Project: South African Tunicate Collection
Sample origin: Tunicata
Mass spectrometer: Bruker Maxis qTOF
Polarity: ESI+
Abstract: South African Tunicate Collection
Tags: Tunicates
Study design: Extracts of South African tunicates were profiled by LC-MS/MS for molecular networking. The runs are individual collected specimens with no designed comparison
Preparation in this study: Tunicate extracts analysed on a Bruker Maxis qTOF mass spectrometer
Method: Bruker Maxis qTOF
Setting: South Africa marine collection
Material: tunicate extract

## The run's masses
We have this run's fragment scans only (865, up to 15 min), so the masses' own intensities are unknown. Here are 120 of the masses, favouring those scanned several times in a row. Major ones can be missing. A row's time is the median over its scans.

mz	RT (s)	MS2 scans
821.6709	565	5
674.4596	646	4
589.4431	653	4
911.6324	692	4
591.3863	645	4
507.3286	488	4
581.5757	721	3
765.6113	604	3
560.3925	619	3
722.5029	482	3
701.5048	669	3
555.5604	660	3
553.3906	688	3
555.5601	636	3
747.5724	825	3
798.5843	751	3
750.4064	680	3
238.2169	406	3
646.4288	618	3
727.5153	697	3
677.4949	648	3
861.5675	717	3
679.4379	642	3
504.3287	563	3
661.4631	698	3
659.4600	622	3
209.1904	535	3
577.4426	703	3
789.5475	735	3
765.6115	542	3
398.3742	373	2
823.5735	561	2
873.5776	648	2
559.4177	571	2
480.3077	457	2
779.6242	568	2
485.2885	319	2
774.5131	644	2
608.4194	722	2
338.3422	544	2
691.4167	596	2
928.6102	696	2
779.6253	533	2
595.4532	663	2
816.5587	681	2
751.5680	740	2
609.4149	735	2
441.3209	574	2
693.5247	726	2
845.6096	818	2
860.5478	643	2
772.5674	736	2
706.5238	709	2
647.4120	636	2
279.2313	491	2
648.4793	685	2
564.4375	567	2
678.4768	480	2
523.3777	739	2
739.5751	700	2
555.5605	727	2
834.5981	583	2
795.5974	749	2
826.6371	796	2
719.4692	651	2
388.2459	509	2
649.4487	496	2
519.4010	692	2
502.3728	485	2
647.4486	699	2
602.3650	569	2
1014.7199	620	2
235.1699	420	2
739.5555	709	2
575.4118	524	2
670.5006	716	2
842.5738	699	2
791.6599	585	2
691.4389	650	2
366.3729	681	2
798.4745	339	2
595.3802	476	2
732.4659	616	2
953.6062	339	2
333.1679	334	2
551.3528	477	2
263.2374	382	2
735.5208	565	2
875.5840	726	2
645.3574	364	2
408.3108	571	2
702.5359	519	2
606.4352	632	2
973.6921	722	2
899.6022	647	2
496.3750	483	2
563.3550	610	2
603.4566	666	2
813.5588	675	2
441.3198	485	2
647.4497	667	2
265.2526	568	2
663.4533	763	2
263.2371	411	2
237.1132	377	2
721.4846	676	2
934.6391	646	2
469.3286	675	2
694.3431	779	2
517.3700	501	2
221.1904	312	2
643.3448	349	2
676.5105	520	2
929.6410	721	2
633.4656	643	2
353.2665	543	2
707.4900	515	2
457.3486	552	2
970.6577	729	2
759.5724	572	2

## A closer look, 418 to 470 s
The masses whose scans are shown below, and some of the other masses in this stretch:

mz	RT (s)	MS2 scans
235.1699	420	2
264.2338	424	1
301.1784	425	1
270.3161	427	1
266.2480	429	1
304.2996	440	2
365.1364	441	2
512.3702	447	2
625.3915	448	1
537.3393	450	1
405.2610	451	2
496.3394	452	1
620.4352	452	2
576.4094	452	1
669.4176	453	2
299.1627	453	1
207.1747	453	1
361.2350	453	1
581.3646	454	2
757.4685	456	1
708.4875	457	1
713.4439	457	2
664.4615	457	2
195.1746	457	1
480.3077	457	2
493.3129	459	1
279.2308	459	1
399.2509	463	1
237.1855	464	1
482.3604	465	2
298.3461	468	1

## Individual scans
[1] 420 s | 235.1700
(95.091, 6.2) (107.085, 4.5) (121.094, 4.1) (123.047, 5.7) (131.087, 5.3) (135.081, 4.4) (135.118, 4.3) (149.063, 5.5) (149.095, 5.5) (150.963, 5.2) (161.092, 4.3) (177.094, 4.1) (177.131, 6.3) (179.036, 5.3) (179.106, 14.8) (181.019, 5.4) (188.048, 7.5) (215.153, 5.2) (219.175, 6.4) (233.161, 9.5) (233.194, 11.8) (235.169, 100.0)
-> C15H23O2+; most likely C15H22O2 as [M+H]+. No structure assigned.

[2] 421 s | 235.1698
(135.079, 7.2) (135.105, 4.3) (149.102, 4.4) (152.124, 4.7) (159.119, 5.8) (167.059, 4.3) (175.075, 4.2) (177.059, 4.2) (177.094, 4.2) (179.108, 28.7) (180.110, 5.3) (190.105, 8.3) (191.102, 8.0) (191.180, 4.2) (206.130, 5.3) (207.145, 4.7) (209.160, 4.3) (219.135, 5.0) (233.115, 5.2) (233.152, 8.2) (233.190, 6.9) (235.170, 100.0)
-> C15H23O2+; most likely C15H22O2 as [M+H]+. No structure assigned.

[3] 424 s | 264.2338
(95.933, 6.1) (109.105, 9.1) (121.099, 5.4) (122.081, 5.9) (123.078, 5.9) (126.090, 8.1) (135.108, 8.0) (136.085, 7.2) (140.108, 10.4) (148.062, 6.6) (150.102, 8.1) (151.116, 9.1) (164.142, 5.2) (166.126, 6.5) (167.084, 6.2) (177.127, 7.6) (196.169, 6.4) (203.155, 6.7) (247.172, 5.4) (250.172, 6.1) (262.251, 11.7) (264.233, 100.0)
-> Tentative composition C17H30NO+. This scan alone may not settle the call.

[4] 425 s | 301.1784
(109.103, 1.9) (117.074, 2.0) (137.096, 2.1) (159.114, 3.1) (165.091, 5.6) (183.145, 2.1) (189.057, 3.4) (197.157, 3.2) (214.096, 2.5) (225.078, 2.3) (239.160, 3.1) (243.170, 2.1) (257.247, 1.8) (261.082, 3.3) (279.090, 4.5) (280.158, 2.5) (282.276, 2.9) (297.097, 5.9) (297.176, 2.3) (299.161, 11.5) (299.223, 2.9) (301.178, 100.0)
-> Tentative composition C19H25O3+. This scan alone may not settle the call.

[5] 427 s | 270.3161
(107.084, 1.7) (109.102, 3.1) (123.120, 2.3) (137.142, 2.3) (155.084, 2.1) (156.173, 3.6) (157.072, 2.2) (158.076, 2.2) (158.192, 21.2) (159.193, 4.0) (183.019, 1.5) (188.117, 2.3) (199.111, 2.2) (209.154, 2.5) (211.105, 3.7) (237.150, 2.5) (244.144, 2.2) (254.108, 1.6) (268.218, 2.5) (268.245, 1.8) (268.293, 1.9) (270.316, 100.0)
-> Tentative composition C18H40N+.

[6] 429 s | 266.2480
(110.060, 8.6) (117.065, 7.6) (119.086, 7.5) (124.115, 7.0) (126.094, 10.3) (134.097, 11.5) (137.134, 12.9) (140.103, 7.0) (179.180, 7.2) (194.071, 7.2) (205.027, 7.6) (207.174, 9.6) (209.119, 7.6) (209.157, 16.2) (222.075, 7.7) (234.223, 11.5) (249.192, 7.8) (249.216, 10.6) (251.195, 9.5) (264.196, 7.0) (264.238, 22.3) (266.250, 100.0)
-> Tentative composition C17H32NO+.

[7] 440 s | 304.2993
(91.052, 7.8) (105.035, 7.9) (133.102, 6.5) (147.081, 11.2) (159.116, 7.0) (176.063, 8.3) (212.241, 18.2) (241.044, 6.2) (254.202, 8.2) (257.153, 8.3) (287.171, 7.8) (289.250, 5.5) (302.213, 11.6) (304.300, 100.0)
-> Tentative composition C21H38N+.

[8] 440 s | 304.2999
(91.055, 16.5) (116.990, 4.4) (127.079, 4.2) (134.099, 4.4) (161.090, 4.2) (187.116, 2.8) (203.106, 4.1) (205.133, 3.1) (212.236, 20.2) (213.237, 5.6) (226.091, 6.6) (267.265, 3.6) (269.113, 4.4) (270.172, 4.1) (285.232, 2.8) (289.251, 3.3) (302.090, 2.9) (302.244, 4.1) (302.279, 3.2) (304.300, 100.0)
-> [M]+ of C21H38N; a weak lead is Benzododecinium, CCCCCCCCCCCC[N+](C)(C)Cc1ccccc1 or something close to it.

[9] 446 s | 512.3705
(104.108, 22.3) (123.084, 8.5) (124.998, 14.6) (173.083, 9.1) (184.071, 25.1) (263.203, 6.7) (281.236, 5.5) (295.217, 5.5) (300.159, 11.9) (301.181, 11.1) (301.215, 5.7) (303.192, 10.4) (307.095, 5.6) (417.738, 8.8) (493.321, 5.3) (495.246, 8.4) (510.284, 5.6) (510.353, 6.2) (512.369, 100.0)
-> C25H55NO7P+; most likely C25H54NO7P as [M+H]+. No structure assigned.

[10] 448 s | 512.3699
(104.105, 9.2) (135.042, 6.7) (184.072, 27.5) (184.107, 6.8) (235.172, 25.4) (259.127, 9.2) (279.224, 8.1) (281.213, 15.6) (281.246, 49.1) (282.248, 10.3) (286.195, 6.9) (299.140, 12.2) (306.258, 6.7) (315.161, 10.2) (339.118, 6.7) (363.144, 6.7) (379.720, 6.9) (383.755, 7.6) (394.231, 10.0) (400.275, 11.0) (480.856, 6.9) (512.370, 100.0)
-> Tentative composition C25H55NO7P+. This scan alone may not settle the call.

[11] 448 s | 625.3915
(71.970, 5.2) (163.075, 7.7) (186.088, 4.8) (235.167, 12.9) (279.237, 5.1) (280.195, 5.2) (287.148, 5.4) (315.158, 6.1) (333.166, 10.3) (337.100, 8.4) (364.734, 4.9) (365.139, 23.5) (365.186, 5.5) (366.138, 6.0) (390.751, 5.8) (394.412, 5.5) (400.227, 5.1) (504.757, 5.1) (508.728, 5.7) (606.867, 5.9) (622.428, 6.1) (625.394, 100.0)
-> Tentative composition C32H58NaO10+. Another ion of the same compound would help confirm this.

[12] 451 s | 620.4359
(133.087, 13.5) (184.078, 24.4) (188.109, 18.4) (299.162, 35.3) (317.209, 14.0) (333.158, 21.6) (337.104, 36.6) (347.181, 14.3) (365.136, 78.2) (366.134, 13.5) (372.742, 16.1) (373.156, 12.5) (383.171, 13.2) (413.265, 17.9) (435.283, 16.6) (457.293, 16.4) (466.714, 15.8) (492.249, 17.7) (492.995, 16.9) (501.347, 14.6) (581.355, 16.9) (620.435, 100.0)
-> Tentative composition C32H62NO10+. This scan alone may not settle the call.

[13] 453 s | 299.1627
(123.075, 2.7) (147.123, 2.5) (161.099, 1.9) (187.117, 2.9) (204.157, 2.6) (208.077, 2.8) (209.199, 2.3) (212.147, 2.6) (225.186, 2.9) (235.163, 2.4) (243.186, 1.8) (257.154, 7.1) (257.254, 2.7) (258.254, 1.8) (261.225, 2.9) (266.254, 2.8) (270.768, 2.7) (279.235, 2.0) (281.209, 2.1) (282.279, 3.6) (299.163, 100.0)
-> Losses from the precursor: C2H2O to 257.154. Low-mass fragments fit 147.123 C5H15N4O+. Formula: undetermined. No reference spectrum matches.

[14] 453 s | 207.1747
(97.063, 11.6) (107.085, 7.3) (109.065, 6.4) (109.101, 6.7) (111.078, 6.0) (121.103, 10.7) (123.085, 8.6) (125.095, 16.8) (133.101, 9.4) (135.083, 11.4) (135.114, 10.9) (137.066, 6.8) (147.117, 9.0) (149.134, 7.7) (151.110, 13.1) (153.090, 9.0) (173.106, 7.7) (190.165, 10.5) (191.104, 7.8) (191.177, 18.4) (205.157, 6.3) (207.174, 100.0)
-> Tentative composition C14H23O+.

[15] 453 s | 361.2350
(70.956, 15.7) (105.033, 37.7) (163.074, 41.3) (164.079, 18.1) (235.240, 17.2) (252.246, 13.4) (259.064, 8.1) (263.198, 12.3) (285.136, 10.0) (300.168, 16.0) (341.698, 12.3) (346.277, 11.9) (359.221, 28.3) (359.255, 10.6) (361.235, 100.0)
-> Tentative composition C20H34NaO4+. This scan alone may not settle the call.

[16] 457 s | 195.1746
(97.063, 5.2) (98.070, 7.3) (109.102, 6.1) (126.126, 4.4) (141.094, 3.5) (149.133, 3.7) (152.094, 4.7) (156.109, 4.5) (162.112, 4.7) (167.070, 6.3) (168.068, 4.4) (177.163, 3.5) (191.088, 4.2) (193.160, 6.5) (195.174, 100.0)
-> C13H23O+; most likely C13H22O as [M+H]+. No structure assigned.

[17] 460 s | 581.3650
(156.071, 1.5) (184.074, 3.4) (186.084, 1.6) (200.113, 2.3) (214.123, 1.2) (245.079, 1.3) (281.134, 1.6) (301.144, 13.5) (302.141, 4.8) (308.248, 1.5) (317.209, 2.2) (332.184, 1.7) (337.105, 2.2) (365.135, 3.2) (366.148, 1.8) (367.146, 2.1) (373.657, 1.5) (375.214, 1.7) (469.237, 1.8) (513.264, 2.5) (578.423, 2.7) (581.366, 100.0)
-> The ion is C30H54NaO9+. Another ion of the same compound would help confirm this.

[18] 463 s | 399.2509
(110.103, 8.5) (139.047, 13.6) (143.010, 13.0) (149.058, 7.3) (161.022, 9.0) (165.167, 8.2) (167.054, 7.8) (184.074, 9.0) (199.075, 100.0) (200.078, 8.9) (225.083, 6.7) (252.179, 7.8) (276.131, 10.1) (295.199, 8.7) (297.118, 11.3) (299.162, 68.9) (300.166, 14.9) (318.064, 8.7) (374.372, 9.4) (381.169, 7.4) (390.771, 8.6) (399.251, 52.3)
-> C18H40O7P+; most likely C18H39O7P as [M+H]+. No structure assigned.

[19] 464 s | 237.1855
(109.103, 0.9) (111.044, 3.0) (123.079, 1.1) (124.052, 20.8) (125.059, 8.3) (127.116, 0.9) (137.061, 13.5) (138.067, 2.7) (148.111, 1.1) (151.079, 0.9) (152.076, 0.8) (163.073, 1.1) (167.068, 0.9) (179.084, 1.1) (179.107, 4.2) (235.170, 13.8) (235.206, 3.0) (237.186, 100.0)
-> C15H25O2+; most likely C15H24O2 as [M+H]+. No structure assigned.
Peak formulas, by exact mass:
m/z 237.186 C15H25O2+ precursor
m/z 179.107 C11H15O2+ (loss of C4H10)
m/z 137.061 C8H9O2+
m/z 125.059 C7H9O2+
m/z 111.044 C6H7O2+
Possible structures for C15H24O2 [M+H]+ (probability):
CCCCCCCCCc1cc(=O)cc(C)o1 (in silico), p=5%
4-methyl-6-nonylpyran-2-one, CCCCCCCCCc1cc(C)cc(=O)o1, p=5%
not listed, p=90%

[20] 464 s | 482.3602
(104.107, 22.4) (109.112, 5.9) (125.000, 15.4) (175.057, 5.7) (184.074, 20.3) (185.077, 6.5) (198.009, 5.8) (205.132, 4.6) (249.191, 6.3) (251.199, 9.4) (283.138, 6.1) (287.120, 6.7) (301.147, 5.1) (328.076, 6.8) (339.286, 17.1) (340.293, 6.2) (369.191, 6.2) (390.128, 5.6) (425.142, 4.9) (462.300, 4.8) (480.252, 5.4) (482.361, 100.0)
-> The ion is C24H53NO6P+. This scan alone may not settle the call.

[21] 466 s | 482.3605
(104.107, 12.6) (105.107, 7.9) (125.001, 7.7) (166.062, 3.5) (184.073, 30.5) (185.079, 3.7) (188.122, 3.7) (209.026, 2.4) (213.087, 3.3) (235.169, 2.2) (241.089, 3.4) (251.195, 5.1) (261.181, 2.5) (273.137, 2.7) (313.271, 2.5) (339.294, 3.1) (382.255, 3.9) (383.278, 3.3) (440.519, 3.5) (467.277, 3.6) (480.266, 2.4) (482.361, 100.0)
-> Probably LPC O-16:0, C24H52NO6P, as [M+H]+. This scan alone may not settle the call.
Peak formulas, by exact mass:
m/z 482.361 C24H53NO6P+ precursor
m/z 235.169 C15H23O2+
m/z 184.073 C5H15NO4P+
m/z 166.062 C5H13NO3P+
m/z 125.001 C2H6O4P+
m/z 104.107 C5H14NO+

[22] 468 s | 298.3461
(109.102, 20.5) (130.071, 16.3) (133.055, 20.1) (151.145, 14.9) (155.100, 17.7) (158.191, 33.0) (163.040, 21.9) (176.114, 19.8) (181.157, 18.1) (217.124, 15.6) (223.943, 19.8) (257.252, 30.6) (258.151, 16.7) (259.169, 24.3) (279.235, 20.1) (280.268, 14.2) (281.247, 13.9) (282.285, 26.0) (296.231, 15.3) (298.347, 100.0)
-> Tentative composition C20H44N+. Much of the strong signal is not assigned to this ion.

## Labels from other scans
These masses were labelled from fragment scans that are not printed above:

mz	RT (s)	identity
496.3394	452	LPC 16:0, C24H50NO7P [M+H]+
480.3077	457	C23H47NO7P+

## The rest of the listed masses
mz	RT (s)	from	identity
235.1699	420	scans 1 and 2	probably C15H22O2 [M+H]+
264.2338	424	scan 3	tentatively C17H30NO+
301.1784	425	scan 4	tentatively C19H25O3+
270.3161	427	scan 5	tentatively C18H40N+
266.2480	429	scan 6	tentatively C17H32NO+
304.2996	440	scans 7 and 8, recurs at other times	tentatively Benzododecinium or an isomer, C21H38N [M]+, usually a lab contaminant (perhaps background, or a peak's tail)
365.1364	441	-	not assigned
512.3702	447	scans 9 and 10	probably C25H54NO7P [M+H]+
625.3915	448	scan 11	tentatively C32H58NaO10+, in a PEG-type series, so probably a contaminant
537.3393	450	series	likely a PEG-type polymer or detergent, in a series 44.026 Da apart in neutral mass
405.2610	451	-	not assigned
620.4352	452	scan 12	tentatively C32H62NO10+
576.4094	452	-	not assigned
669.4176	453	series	likely a PEG-type polymer or detergent, in a series 44.026 Da apart in neutral mass
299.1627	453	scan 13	not assigned
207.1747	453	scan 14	tentatively C14H23O+
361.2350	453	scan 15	tentatively C20H34NaO4+
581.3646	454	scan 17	probably C30H54NaO9+, in a PEG-type series, so probably a contaminant
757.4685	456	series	likely a PEG-type polymer or detergent, in a series 44.026 Da apart in neutral mass
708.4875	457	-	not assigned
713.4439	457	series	likely a PEG-type polymer or detergent, in a series 44.026 Da apart in neutral mass
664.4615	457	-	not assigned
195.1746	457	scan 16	probably C13H22O [M+H]+
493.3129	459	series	likely a PEG-type polymer or detergent, in a series 44.026 Da apart in neutral mass
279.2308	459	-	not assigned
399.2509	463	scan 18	probably C18H39O7P [M+H]+
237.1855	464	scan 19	probably C15H24O2 [M+H]+
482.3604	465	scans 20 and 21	likely LPC O-16:0, C24H52NO6P [M+H]+
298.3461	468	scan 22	tentatively C20H44N+ (the spectrum may be mixed)